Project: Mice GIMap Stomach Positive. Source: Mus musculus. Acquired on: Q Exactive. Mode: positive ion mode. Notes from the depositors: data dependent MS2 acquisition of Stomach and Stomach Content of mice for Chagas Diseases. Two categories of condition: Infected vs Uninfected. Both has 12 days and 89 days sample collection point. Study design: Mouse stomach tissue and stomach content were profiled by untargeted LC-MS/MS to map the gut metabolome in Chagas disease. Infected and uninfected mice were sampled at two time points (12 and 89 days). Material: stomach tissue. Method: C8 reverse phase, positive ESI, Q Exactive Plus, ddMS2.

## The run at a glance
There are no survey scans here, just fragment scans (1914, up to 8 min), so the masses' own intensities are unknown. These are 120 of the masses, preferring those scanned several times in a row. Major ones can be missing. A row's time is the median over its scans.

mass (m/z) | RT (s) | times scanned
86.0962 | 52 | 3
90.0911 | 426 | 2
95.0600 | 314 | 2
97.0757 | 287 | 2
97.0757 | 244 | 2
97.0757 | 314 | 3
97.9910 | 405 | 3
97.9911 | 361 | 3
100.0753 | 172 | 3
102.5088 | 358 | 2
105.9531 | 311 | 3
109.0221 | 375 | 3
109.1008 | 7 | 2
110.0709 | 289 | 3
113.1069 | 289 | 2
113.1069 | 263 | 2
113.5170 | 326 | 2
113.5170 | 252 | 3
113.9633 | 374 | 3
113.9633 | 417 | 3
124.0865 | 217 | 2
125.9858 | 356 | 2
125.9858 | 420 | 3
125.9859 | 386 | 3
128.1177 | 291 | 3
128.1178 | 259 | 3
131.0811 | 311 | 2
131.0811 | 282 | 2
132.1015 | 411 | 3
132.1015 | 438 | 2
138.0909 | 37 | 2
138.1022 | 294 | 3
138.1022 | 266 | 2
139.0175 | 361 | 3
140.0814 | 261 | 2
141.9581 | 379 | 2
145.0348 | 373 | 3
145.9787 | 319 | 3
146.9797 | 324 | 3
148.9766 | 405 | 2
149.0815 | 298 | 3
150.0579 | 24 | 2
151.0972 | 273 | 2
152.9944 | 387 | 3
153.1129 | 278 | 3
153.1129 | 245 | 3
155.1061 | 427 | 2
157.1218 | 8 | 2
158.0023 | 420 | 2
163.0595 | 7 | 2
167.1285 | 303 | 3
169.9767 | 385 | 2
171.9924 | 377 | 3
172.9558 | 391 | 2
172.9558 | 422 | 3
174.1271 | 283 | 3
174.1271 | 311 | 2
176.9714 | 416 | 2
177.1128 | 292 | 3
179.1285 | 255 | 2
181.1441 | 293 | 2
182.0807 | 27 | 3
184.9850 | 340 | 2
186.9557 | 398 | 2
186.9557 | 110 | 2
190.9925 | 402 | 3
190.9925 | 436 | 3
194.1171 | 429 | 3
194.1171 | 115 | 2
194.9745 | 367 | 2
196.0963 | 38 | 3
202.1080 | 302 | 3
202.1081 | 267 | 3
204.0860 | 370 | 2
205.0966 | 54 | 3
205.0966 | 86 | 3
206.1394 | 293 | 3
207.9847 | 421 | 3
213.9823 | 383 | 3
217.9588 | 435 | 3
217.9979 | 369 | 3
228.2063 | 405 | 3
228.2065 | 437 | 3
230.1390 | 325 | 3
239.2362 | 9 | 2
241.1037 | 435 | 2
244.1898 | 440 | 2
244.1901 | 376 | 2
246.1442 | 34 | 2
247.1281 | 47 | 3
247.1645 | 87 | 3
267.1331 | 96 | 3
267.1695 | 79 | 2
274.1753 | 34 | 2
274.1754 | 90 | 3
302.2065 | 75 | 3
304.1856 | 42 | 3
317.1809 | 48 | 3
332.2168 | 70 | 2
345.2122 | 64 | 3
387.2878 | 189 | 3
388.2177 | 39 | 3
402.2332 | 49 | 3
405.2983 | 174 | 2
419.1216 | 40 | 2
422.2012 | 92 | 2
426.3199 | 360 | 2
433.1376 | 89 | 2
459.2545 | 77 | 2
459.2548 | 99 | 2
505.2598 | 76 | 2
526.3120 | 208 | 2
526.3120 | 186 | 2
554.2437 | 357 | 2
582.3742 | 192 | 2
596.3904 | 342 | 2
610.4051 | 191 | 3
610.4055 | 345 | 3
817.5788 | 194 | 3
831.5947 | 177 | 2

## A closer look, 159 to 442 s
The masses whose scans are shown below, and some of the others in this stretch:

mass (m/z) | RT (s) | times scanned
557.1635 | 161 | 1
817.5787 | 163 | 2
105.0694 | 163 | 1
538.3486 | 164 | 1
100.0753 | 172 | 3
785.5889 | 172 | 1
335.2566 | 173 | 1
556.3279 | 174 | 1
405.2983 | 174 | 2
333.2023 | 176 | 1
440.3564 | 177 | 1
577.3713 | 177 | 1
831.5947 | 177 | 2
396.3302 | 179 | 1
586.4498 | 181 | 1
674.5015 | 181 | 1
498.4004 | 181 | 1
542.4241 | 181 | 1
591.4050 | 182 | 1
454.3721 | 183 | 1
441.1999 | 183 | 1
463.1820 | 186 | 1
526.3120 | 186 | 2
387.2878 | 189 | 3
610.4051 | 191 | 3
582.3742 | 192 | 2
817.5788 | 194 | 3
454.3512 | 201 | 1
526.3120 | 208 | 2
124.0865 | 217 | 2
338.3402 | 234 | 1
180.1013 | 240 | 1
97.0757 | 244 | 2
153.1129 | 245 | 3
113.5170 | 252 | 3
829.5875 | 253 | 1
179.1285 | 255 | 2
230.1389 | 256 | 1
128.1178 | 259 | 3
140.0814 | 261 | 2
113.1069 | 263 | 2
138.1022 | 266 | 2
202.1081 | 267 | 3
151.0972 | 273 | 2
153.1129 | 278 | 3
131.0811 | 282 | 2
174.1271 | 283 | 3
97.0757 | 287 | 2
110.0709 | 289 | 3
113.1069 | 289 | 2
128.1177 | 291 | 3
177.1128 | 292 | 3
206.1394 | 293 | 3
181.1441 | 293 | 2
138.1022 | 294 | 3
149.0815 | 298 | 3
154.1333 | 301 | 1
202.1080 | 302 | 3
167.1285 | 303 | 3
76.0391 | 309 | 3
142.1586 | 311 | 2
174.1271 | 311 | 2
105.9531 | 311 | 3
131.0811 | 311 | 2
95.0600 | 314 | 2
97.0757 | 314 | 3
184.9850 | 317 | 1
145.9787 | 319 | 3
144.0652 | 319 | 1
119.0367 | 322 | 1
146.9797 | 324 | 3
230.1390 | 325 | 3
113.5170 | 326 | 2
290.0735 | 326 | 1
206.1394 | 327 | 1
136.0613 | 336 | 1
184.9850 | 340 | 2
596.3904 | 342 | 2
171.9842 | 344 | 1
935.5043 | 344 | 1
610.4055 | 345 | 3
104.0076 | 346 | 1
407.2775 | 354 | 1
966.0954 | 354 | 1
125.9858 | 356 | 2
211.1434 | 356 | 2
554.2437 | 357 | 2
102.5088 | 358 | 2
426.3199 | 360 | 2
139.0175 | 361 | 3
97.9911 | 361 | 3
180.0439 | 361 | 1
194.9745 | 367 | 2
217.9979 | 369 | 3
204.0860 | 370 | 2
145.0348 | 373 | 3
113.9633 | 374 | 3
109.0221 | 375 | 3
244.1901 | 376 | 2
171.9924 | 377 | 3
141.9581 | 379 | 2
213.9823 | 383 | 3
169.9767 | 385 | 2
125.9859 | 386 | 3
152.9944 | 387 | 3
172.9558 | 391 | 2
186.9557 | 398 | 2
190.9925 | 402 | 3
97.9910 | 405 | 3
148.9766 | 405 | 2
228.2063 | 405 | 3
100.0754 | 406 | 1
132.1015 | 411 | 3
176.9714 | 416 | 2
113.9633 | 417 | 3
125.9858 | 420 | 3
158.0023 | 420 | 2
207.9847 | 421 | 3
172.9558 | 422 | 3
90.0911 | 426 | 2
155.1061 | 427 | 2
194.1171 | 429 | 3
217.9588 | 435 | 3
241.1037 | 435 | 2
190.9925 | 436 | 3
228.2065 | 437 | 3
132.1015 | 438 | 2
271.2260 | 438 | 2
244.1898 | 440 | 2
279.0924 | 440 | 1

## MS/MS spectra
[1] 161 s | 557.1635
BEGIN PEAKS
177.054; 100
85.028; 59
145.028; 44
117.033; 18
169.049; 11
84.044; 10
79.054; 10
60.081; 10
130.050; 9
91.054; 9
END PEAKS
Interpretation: Best ion formula, uncertain: C28H29O12+.
Peak assignments: 79.054 C6H7+ | 85.028 C4H5O2+ | 91.054 C7H7+ | 117.033 C8H5O+ | 145.028 C9H5O2+ | 169.049 C8H9O4+ | 177.054 C10H9O3+

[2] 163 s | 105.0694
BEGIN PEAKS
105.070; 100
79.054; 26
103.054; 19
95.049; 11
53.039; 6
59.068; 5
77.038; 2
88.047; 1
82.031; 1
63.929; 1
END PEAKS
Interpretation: Ion formula C8H9+; adduct and structure open.

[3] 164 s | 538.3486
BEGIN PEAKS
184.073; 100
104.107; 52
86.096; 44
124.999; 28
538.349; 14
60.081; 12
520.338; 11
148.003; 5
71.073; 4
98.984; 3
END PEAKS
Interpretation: Likely the lipid LPC 18:1;O (C26H52NO8P, [M+H]+).
Peak assignments: 60.081 C3H10N+ | 86.096 C5H12N+ | 104.107 C5H14NO+ | 124.999 C2H6O4P+ | 184.073 C5H15NO4P+ | 520.338 C26H51NO7P+ (H2O lost) | 538.349 C26H53NO8P+ precursor

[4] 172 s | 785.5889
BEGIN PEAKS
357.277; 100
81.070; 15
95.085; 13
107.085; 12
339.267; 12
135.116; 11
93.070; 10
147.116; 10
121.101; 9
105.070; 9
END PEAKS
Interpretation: Ion formula C48H81O8+; adduct and structure open. Class: Steroids and steroid derivatives.
Peak assignments: 81.070 C6H9+ | 93.070 C7H9+ | 95.085 C7H11+ | 105.070 C8H9+ | 107.085 C8H11+ | 121.101 C9H13+ | 135.116 C10H15+ | 147.116 C11H15+ | 339.267 C24H35O+ | 357.277 C24H37O2+

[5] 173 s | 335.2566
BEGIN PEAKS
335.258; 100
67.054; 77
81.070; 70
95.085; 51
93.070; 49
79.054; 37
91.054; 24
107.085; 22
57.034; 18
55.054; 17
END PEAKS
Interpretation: Ion formula C21H35O3+; adduct and structure open.
Peak assignments: 55.054 C4H7+ | 57.034 C3H5O+ | 67.054 C5H7+ | 79.054 C6H7+ | 81.070 C6H9+ | 91.054 C7H7+ | 93.070 C7H9+ | 95.085 C7H11+ | 107.085 C8H11+ | 335.258 C21H35O3+ precursor

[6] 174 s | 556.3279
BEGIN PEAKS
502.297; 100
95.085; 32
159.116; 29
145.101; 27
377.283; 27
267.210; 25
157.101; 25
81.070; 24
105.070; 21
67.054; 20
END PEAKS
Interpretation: Best ion formula, uncertain: C29H50NO7S+. This spectrum alone may not be enough to confirm it.
Peak assignments: 67.054 C5H7+ | 81.070 C6H9+ | 95.085 C7H11+ | 105.070 C8H9+ | 145.101 C11H13+ | 157.101 C12H13+ | 159.116 C12H15+ | 267.210 C20H27+ | 377.283 C27H37O+ | 502.297 C29H44NO4S+ (3 H2O lost)

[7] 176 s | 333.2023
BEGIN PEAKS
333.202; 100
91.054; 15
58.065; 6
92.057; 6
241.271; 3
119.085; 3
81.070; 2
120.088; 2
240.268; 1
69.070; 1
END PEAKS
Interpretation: C18H30NaO4+; most likely C18H30O4 as [M+Na]+. No structure assigned.
Peak assignments: 69.070 C5H9+ | 81.070 C6H9+ | 91.054 C7H7+ | 119.085 C9H11+ | 333.202 C18H30NaO4+ precursor

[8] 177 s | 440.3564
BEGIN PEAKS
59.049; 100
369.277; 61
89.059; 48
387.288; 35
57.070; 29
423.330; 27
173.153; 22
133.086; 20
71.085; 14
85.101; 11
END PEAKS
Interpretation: C22H50NO7+; most likely C22H46O7 as [M+NH4]+. No structure assigned. Class: Organooxygen compounds.
Structure candidates for C22H46O7 [M+NH4]+, most likely first: CCCCOCC(C)OCC(C)OCC(C)OCC(C)OCC(C)OCC(C)O, p=0.20 | CCCCOC(C)COC(C)COC(C)COC(C)COC(C)COC(C)CO, p=0.12 | none of these, p=0.68
Peak assignments: 57.070 C4H9+ | 59.049 C3H7O+ | 71.085 C5H11+ | 85.101 C6H13+ | 89.059 C4H9O2+ | 133.086 C6H13O3+ | 173.153 C10H21O2+ | 423.330 C22H47O7+ (NH3 lost)

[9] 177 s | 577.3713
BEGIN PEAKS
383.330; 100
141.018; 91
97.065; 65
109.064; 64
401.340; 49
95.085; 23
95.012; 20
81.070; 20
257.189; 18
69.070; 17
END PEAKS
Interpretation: C33H53O8+; most likely C33H52O8 as [M+H]+. No structure assigned. Class: Steroids and steroid derivatives.
Peak assignments: 69.070 C5H9+ | 81.070 C6H9+ | 95.012 C5H3O2+ | 95.085 C7H11+ | 97.065 C6H9O+ | 109.064 C7H9O+ | 141.018 C6H5O4+ | 257.189 C18H25O+ | 383.330 C27H43O+ | 401.340 C27H45O2+

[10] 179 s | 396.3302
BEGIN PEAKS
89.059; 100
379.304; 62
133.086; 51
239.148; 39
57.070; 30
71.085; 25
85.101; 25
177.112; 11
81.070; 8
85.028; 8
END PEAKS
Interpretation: [M+NH4]+ of C20H42O6; a weak lead is 2-[2-[2-[2-(2-decoxyethoxy)ethoxy]ethoxy]ethoxy]ethanol, CCCCCCCCCCOCCOCCOCCOCCOCCO or something close to it. Class: Organooxygen compounds.
Peak assignments: 57.070 C4H9+ | 71.085 C5H11+ | 81.070 C6H9+ | 85.028 C4H5O2+ | 85.101 C6H13+ | 89.059 C4H9O2+ | 133.086 C6H13O3+ | 177.112 C8H17O4+ | 239.148 C10H23O6+ | 379.304 C20H43O6+ (NH3 lost)

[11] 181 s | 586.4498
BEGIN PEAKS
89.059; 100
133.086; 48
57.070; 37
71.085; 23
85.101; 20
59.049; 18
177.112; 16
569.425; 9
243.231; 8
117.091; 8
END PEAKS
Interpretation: [M+NH4]+ of C29H60O10; a weak lead is CCCCCCCCCCCOCCOCCOCCOCCOCCOCCOCCOCCOCCO or something close to it. Class: Organooxygen compounds.
Peak assignments: 57.070 C4H9+ | 59.049 C3H7O+ | 71.085 C5H11+ | 85.101 C6H13+ | 89.059 C4H9O2+ | 117.091 C6H13O2+ | 133.086 C6H13O3+ | 177.112 C8H17O4+ | 243.231 C15H31O2+ | 569.425 C29H61O10+ (NH3 lost)

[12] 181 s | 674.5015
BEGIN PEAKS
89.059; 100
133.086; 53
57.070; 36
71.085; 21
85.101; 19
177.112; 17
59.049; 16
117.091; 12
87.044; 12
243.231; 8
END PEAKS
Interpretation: [M+NH4]+ of C33H68O12; a weak lead is CCCCCCCCCCCOCCOCCOCCOCCOCCOCCOCCOCCOCCOCCOCCO or something close to it. Class: Organooxygen compounds.
Peak assignments: 57.070 C4H9+ | 59.049 C3H7O+ | 71.085 C5H11+ | 85.101 C6H13+ | 87.044 C4H7O2+ | 89.059 C4H9O2+ | 117.091 C6H13O2+ | 133.086 C6H13O3+ | 177.112 C8H17O4+ | 243.231 C15H31O2+

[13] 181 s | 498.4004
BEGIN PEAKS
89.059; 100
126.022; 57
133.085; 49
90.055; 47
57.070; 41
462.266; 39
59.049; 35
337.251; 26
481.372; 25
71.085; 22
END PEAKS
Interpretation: Ion formula C25H56NO8+; adduct and structure open. Class: Organooxygen compounds.
Peak assignments: 57.070 C4H9+ | 59.049 C3H7O+ | 71.085 C5H11+ | 89.059 C4H9O2+ | 133.085 C6H13O3+ | 481.372 C25H53O8+ (NH3 lost)

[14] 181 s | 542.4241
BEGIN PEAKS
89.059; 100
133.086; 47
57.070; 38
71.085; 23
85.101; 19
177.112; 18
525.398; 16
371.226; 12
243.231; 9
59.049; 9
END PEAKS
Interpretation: Ion formula C27H60NO9+; adduct and structure open. Class: Organooxygen compounds.
Peak assignments: 57.070 C4H9+ | 59.049 C3H7O+ | 71.085 C5H11+ | 85.101 C6H13+ | 89.059 C4H9O2+ | 133.086 C6H13O3+ | 177.112 C8H17O4+ | 243.231 C15H31O2+ | 371.226 C16H35O9+ | 525.398 C27H57O9+ (NH3 lost)

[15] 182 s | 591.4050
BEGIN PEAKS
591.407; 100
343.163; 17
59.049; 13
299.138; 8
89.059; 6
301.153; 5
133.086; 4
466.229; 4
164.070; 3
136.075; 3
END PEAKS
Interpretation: Comes out with scan 11, and the two masses fit one molecule, C29H60O10, as [M+NH4]+ there and [M+Na]+ here. From this scan alone: Fragments with one fitting formula: 133.086 C6H13O3+, 89.059 C4H9O2+, 59.049 C3H7O+.

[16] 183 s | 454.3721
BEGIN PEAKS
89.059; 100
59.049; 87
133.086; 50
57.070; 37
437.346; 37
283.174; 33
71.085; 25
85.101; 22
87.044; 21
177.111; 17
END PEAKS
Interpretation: [M+NH4]+ of C23H48O7; a weak lead is CCCCCCCCCCCOCCOCCOCCOCCOCCOCCO or something close to it.
Structure candidates for C23H48O7 [M+NH4]+, most likely first: CCCCCCCCCCCOCCOCCOCCOCCOCCOCCO, p=0.20 | none of these, p=0.80
Peak assignments: 57.070 C4H9+ | 59.049 C3H7O+ | 71.085 C5H11+ | 85.101 C6H13+ | 87.044 C4H7O2+ | 89.059 C4H9O2+ | 133.086 C6H13O3+ | 177.111 C8H17O4+ | 283.174 C12H27O7+ | 437.346 C23H49O7+ (NH3 lost)

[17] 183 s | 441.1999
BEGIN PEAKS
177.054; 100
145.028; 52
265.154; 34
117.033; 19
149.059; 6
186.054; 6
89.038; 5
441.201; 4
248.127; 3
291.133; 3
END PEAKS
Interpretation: Tentative: Diferuloyl putrescine (C24H28N2O6, [M+H]+), COc1cc(C=CC(=O)NCCCCNC(=O)C=Cc2ccc(O)c(OC)c2)ccc1O, or a close isomer. Class: Phenols.
Peak assignments: 117.033 C8H5O+ | 145.028 C9H5O2+ | 149.059 C9H9O2+ | 177.054 C10H9O3+ | 248.127 C14H18NO3+ | 265.154 C14H21N2O3+ | 291.133 C15H19N2O4+ | 441.201 C24H29N2O6+ precursor

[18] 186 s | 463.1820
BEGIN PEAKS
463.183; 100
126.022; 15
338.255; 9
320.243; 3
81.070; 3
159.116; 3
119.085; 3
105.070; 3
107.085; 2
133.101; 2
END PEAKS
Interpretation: Appears at about the same time as scan 17, and together they fit one molecule, C24H28N2O6, as [M+H]+ there and [M+Na]+ here. [M+Na]+ of C24H28N2O6; best candidate, uncertain: Diferuloyl putrescine, COc1cc(C=CC(=O)NCCCCNC(=O)C=Cc2ccc(O)c(OC)c2)ccc1O. Another ion of the same compound would help confirm this.
Peak assignments: 81.070 C6H9+ | 105.070 C8H9+ | 107.085 C8H11+ | 119.085 C9H11+ | 133.101 C10H13+ | 159.116 C12H15+ | 463.183 C24H28N2NaO6+ precursor

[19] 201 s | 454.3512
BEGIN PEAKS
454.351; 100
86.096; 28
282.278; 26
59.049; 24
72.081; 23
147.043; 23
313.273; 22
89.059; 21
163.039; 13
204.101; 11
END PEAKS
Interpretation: Best ion formula, uncertain: C26H48NO5+.
Peak assignments: 59.049 C3H7O+ | 72.081 C4H10N+ | 86.096 C5H12N+ | 147.043 C9H7O2+ | 163.039 C9H7O3+ | 204.101 C12H14NO2+ | 282.278 C18H36NO+ | 313.273 C19H37O3+ | 454.351 C26H48NO5+ precursor

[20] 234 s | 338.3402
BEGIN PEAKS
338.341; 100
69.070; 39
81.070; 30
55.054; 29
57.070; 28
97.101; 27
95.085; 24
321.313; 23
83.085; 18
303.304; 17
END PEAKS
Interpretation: [M+H]+ of FA 22:1 amide, C22H43NO.
Peak assignments: 55.054 C4H7+ | 57.070 C4H9+ | 69.070 C5H9+ | 81.070 C6H9+ | 83.085 C6H11+ | 95.085 C7H11+ | 97.101 C7H13+ | 303.304 C22H39+ (H2O + NH3 lost) | 321.313 C22H41O+ (NH3 lost) | 338.341 C22H44NO+ precursor

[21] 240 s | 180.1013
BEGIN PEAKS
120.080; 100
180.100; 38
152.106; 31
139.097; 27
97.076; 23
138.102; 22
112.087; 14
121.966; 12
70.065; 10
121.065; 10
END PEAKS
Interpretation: Ion formula C10H14NO2+; adduct and structure open.
Structure candidates for C10H13NO2 [M+H]+, most likely first: fusaric acid, CCCCc1ccc(C(=O)O)nc1, p=0.35 | none of these, p=0.65
Peak assignments: 70.065 C4H8N+ | 120.080 C8H10N+ (C2H4O2 lost) | 121.065 C8H9O+ (C2H5NO lost) | 152.106 C9H14NO+ (CO lost) | 180.100 C10H14NO2+ precursor

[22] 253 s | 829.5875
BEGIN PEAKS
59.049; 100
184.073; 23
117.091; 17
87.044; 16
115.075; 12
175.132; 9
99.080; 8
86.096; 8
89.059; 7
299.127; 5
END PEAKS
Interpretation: Fragments with one fitting formula: 117.091 C6H13O2+, 115.075 C6H11O2+, 99.080 C6H11O+, 89.059 C4H9O2+, 87.044 C4H7O2+, 86.096 C5H12N+, 59.049 C3H7O+.

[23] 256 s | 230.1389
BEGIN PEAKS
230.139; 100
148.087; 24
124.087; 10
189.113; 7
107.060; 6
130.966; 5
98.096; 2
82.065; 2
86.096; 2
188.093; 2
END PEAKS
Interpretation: C12H16N5+; most likely C12H15N5 as [M+H]+. No structure assigned.
Peak assignments: 82.065 C5H8N+ | 86.096 C5H12N+ | 98.096 C6H12N+ | 107.060 C6H7N2+ | 124.087 C6H10N3+ | 148.087 C8H10N3+ (C4H6N2 lost) | 188.093 C9H10N5+ (C3H6 lost) | 189.113 C10H13N4+ (C2H3N lost) | 230.139 C12H16N5+ precursor

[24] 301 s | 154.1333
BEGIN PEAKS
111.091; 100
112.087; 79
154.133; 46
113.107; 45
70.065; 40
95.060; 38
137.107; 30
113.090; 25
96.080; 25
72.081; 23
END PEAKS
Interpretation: Ion formula C8H16N3+; adduct and structure open.
Peak assignments: 70.065 C4H8N+ (C4H8N2 lost) | 72.081 C4H10N+ (C4H6N2 lost) | 95.060 C5H7N2+ (C3H9N lost) | 96.080 C6H10N+ (C2H6N2 lost) | 111.091 C6H11N2+ (C2H5N lost) | 112.087 C5H10N3+ (C3H6 lost) | 113.107 C6H13N2+ (C2H3N lost) | 137.107 C8H13N2+ (NH3 lost) | 154.133 C8H16N3+ precursor

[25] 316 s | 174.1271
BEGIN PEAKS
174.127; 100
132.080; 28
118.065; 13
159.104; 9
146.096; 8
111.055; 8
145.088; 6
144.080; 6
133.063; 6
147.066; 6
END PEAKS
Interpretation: [M+H]+ of C12H15N; best candidate, uncertain: 2,2,4-Trimethyl-1,2-dihydroquinoline, CC1=CC(C)(C)Nc2ccccc21.
Structure candidates for C12H15N [M+H]+, most likely first: 2,2,4-Trimethyl-1,2-dihydroquinoline, CC1=CC(C)(C)Nc2ccccc21, p=0.58 | 1-ethenyl-7-methyl-5,6,7,8-tetrahydroisoquinoline, C=Cc1nccc2c1CC(C)CC2, p=0.04 | 3-methyl-2-prop-1-en-2-yl-2,3-dihydro-1H-indole, C=C(C)C1Nc2ccccc2C1C, p=0.03 | none of these, p=0.35
Peak assignments: 118.065 C8H8N+ (C4H8 lost) | 132.080 C9H10N+ (C3H6 lost) | 144.080 C10H10N+ (C2H6 lost) | 145.088 C10H11N+• | 146.096 C10H12N+ (C2H4 lost) | 159.104 C11H13N+• | 174.127 C12H16N+ precursor

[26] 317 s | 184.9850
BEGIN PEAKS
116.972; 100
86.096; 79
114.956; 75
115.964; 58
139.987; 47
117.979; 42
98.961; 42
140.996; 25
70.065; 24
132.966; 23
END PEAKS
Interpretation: Reads as inorganic or metal-containing ion.

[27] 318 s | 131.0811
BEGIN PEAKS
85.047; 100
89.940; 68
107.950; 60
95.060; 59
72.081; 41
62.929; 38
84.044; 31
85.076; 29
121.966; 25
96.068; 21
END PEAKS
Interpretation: Best ion formula, uncertain: C5H11N2O2+.

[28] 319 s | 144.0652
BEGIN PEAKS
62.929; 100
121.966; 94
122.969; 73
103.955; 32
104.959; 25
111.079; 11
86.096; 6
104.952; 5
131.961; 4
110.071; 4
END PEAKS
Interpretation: Ion formula C6H10NO3+; adduct and structure open. A better scan would help confirm this. Much of the strong signal is not assigned to this ion.

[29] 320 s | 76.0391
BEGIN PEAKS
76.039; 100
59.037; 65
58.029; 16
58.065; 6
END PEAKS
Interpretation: C2H6NO2+; most likely C2H5NO2 as [M+H]+. No structure assigned. A better scan would help confirm this.
Structure candidates for C2H5NO2 [M+H]+, most likely first: aci-nitroethane, CC=[N+]([O-])O, p=0.19 | Acetohydroxamic acid, CC(=O)NO, p=0.10 | N-hydroxy-N-methylformamide, CN(O)C=O, p=0.04 | N-methoxymethanimine oxide, C=[N+]([O-])OC, p=0.03 | none of these, p=0.64
Peak assignments: 58.029 C2H4NO+ (H2O lost) | 76.039 C2H6NO2+ precursor

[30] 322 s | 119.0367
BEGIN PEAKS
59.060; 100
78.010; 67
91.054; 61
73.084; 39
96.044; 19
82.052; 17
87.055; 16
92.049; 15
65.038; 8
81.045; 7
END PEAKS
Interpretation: Fragments with one fitting formula: 65.038 C5H5+, 59.060 C2H7N2+.

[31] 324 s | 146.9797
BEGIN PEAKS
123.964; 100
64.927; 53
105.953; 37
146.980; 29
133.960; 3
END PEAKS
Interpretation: Reads as inorganic or metal-containing ion.

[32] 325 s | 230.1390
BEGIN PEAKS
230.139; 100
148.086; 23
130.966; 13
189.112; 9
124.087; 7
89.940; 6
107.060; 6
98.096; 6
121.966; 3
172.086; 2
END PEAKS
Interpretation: Best ion formula, uncertain: C12H16N5+.
Peak assignments: 98.096 C6H12N+ | 107.060 C6H7N2+ | 124.087 C6H10N3+ | 148.086 C8H10N3+ (C4H6N2 lost) | 172.086 C10H10N3+ (C2H6N2 lost) | 189.112 C10H13N4+ (C2H3N lost) | 230.139 C12H16N5+ precursor

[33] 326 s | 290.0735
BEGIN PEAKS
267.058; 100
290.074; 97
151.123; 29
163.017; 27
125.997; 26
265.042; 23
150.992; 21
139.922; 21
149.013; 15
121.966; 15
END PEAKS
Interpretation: Unknown.

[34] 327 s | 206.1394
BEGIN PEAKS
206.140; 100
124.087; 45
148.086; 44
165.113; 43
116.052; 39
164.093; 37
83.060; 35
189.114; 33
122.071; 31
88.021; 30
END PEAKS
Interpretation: Best ion formula, uncertain: C10H16N5+.
Peak assignments: 83.060 C4H7N2+ | 122.071 C6H8N3+ (C4H8N2 lost) | 124.087 C6H10N3+ (C4H6N2 lost) | 148.086 C8H10N3+ (C2H6N2 lost) | 164.093 C7H10N5+ (C3H6 lost) | 165.113 C8H13N4+ (C2H3N lost) | 189.114 C10H13N4+ (NH3 lost) | 206.140 C10H16N5+ precursor

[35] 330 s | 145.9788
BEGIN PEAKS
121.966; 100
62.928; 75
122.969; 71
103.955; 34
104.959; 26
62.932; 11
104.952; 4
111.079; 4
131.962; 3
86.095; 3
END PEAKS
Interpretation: Reads as inorganic or metal-containing ion.

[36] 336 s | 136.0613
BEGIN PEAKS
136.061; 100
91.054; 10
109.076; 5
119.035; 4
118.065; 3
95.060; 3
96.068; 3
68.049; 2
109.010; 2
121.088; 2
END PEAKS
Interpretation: Best ion formula, uncertain: C5H6N5+. This spectrum alone may not be enough to confirm it.

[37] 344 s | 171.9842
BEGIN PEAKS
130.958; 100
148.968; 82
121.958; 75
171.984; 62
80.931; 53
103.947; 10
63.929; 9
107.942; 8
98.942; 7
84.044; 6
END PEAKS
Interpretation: Reads as inorganic or metal-containing ion.

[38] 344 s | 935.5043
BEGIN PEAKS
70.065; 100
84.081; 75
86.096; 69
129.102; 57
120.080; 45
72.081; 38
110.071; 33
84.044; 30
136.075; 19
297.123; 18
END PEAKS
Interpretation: Fragments with one fitting formula: 136.075 C8H10NO+, 129.102 C6H13N2O+, 120.080 C8H10N+, 110.071 C5H8N3+, 86.096 C5H12N+, 84.081 C5H10N+, 84.044 C4H6NO+, 72.081 C4H10N+, 70.065 C4H8N+.

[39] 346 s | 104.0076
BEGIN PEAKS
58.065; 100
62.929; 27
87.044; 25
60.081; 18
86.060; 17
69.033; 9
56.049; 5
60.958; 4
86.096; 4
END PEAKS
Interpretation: No annotation.

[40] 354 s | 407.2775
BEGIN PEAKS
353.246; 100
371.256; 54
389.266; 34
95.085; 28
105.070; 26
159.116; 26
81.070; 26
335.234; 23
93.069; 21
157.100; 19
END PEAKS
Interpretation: Neutral losses: 2 H2O to 371.256, 3 H2O to 353.246. Fragments with one fitting formula: 159.116 C12H15+, 157.100 C12H13+, 105.070 C8H9+, 95.085 C7H11+, 93.069 C7H9+, 81.070 C6H9+.

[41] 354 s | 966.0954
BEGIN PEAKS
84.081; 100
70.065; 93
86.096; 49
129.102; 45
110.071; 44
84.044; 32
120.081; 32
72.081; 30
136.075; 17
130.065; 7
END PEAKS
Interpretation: Fragments with one fitting formula: 136.075 C8H10NO+, 130.065 C9H8N+, 129.102 C6H13N2O+, 120.081 C8H10N+, 110.071 C5H8N3+, 86.096 C5H12N+, 84.081 C5H10N+, 84.044 C4H6NO+, 72.081 C4H10N+, 70.065 C4H8N+.

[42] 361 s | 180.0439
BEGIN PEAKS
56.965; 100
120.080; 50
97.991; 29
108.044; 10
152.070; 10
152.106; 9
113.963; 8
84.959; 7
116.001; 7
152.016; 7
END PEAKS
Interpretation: Likely calcium adduct ion: CaC6H10N3O+.

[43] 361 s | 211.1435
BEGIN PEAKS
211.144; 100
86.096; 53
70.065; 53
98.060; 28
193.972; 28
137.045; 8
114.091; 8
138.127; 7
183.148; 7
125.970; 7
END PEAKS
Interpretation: Tentative: Cyclo(proline-leucine) (C11H18N2O2, [M+H]+), CC(C)CC1NC(=O)C2CCCN2C1=O, or a close isomer. Class: Organic acids and derivatives / Carboxylic acids and derivatives.
Peak assignments: 70.065 C4H8N+ | 86.096 C5H12N+ | 98.060 C5H8NO+ | 114.091 C6H12NO+ (C5H7NO lost) | 138.127 C9H16N+ (C2H3NO2 lost) | 183.148 C10H19N2O+ (CO lost) | 211.144 C11H19N2O2+ precursor

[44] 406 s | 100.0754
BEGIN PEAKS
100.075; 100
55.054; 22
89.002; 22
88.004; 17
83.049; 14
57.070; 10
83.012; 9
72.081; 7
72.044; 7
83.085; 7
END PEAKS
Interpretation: Ion formula C5H10NO+; adduct and structure open.

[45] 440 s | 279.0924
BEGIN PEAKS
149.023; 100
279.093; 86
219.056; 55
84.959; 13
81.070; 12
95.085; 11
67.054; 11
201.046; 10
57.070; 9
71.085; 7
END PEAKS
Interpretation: Best ion formula, uncertain: C18H16OP+. Much of the strong signal is not assigned to this ion.

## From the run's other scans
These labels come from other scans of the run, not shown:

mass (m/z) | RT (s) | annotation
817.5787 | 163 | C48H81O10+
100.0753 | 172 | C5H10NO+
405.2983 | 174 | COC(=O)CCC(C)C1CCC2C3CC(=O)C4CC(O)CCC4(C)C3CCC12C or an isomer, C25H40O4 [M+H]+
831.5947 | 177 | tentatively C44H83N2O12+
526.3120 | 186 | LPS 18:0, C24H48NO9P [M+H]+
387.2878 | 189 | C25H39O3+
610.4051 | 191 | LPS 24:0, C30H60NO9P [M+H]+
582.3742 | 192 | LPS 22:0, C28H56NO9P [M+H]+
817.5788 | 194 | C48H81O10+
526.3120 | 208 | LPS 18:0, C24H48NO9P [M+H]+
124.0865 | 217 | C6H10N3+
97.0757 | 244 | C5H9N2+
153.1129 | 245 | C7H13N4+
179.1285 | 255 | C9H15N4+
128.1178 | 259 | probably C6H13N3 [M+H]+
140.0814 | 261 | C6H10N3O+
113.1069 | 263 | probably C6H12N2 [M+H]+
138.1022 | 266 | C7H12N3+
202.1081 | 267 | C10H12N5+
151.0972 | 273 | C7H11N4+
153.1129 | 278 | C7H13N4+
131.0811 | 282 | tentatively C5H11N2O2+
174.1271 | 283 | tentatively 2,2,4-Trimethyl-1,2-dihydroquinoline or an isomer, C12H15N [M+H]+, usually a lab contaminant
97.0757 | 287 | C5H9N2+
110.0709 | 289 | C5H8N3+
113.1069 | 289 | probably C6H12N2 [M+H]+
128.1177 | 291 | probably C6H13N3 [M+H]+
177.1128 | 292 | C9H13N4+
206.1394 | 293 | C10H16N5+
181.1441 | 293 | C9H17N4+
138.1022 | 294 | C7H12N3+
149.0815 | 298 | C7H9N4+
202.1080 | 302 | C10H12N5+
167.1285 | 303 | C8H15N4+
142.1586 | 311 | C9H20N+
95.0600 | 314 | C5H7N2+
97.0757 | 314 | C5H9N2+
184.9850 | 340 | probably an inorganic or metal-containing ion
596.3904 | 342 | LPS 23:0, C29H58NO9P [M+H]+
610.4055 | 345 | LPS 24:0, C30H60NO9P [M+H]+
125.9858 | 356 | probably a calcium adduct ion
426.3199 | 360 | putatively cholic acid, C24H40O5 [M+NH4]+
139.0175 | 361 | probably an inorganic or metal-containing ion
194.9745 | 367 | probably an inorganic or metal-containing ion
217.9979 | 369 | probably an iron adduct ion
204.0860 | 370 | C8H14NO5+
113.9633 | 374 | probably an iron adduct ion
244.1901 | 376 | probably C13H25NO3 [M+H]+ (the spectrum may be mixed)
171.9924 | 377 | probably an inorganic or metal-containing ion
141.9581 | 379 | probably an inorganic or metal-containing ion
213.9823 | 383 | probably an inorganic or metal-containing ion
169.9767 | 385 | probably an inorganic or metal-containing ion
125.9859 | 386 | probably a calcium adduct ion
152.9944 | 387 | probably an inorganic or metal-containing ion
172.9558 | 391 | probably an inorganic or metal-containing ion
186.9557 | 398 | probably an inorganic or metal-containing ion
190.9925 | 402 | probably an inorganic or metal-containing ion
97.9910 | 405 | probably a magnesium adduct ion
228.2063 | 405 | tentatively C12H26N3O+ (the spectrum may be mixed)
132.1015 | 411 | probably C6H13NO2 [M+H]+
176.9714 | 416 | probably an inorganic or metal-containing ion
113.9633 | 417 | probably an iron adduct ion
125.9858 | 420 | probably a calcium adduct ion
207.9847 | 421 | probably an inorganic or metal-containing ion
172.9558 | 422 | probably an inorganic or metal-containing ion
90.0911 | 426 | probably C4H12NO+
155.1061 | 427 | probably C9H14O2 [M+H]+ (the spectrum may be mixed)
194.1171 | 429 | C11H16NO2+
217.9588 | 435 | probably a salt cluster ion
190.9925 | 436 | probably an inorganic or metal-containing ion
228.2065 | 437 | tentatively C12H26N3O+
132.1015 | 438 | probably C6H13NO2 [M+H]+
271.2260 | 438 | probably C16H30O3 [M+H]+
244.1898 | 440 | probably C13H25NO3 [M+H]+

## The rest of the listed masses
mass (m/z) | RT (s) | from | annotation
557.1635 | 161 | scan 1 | tentatively C28H29O12+
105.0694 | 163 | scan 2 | probably C8H9+
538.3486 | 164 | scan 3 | likely LPC 18:1;O, C26H52NO8P [M+H]+
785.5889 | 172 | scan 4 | C48H81O8+
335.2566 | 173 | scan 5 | C21H35O3+
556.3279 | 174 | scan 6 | tentatively C29H50NO7S+
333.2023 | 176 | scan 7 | probably C18H30O4 [M+Na]+
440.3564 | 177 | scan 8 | probably C22H46O7 [M+NH4]+, in a PEG-type series, so probably a contaminant
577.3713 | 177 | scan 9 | probably C33H52O8 [M+H]+
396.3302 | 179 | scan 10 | tentatively 2-[2-[2-[2-(2-decoxyethoxy)ethoxy]ethoxy]ethoxy]ethanol or an isomer, C20H42O6 [M+NH4]+, usually a lab contaminant
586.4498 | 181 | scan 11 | tentatively CCCCCCCCCCCOCCOCCOCCOCCOCCOCCOCCOCCOCCO or an isomer, C29H60O10 [M+NH4]+, usually a lab contaminant
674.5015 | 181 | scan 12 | tentatively CCCCCCCCCCCOCCOCCOCCOCCOCCOCCOCCOCCOCCOCCOCCO or an isomer, C33H68O12 [M+NH4]+, usually a lab contaminant
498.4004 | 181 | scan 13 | C25H56NO8+
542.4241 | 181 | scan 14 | C27H60NO9+
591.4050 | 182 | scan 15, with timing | probably [M+Na]+ of the molecule that gives 586.4498 (tentatively CCCCCCCCCCCOCCOCCOCCOCCOCCOCCOCCOCCOCCO or an isomer), usually a lab contaminant
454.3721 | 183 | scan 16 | tentatively CCCCCCCCCCCOCCOCCOCCOCCOCCOCCO or an isomer, C23H48O7 [M+NH4]+, usually a lab contaminant
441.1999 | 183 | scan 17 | tentatively Diferuloyl putrescine or an isomer, C24H28N2O6 [M+H]+
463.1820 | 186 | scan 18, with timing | probably [M+Na]+ of the molecule that gives 441.1999 (tentatively Diferuloyl putrescine or an isomer)
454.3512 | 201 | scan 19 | tentatively C26H48NO5+
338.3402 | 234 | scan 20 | FA 22:1 amide, C22H43NO [M+H]+, usually a lab contaminant
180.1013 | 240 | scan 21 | C10H14NO2+
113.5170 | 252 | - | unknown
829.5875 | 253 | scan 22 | unknown
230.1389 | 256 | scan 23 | probably C12H15N5 [M+H]+
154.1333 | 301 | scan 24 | C8H16N3+
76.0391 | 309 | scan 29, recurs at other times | probably C2H5NO2 [M+H]+ (perhaps background, or a peak's tail)
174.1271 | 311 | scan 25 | tentatively 2,2,4-Trimethyl-1,2-dihydroquinoline, C12H15N [M+H]+, usually a lab contaminant
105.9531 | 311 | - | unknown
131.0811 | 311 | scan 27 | tentatively C5H11N2O2+
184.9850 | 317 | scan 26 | probably an inorganic or metal-containing ion
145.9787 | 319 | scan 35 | probably an inorganic or metal-containing ion
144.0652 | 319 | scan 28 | probably C6H10NO3+ (the spectrum may be mixed)
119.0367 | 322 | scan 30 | unknown
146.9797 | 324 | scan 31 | probably an inorganic or metal-containing ion
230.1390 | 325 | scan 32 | tentatively C12H16N5+
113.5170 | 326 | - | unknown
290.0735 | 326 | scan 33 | unknown
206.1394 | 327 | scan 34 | tentatively C10H16N5+
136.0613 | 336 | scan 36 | tentatively C5H6N5+
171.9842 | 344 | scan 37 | probably an inorganic or metal-containing ion
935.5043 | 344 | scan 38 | unknown
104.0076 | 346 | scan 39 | unknown
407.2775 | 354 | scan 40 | unknown
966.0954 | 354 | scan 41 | unknown
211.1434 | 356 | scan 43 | tentatively Cyclo(proline-leucine) or an isomer, C11H18N2O2 [M+H]+
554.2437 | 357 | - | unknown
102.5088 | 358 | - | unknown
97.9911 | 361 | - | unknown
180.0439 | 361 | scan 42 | probably a calcium adduct ion
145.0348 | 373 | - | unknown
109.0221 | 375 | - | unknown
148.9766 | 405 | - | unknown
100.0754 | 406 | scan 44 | probably C5H10NO+
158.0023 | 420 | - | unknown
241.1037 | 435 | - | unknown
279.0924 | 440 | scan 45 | tentatively C18H16OP+ (the spectrum may be mixed)

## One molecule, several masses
- At 181 s, 2 masses probably come from one molecule, tentatively CCCCCCCCCCCOCCOCCOCCOCCOCCOCCOCCOCCOCCO or an isomer (C29H60O10), usually a lab contaminant: 586.4498 [M+NH4]+ and 591.4050 [M+Na]+.
- At 183 s, 2 masses probably come from one molecule, tentatively Diferuloyl putrescine or an isomer (C24H28N2O6): 441.1999 [M+H]+ and 463.1820 [M+Na]+.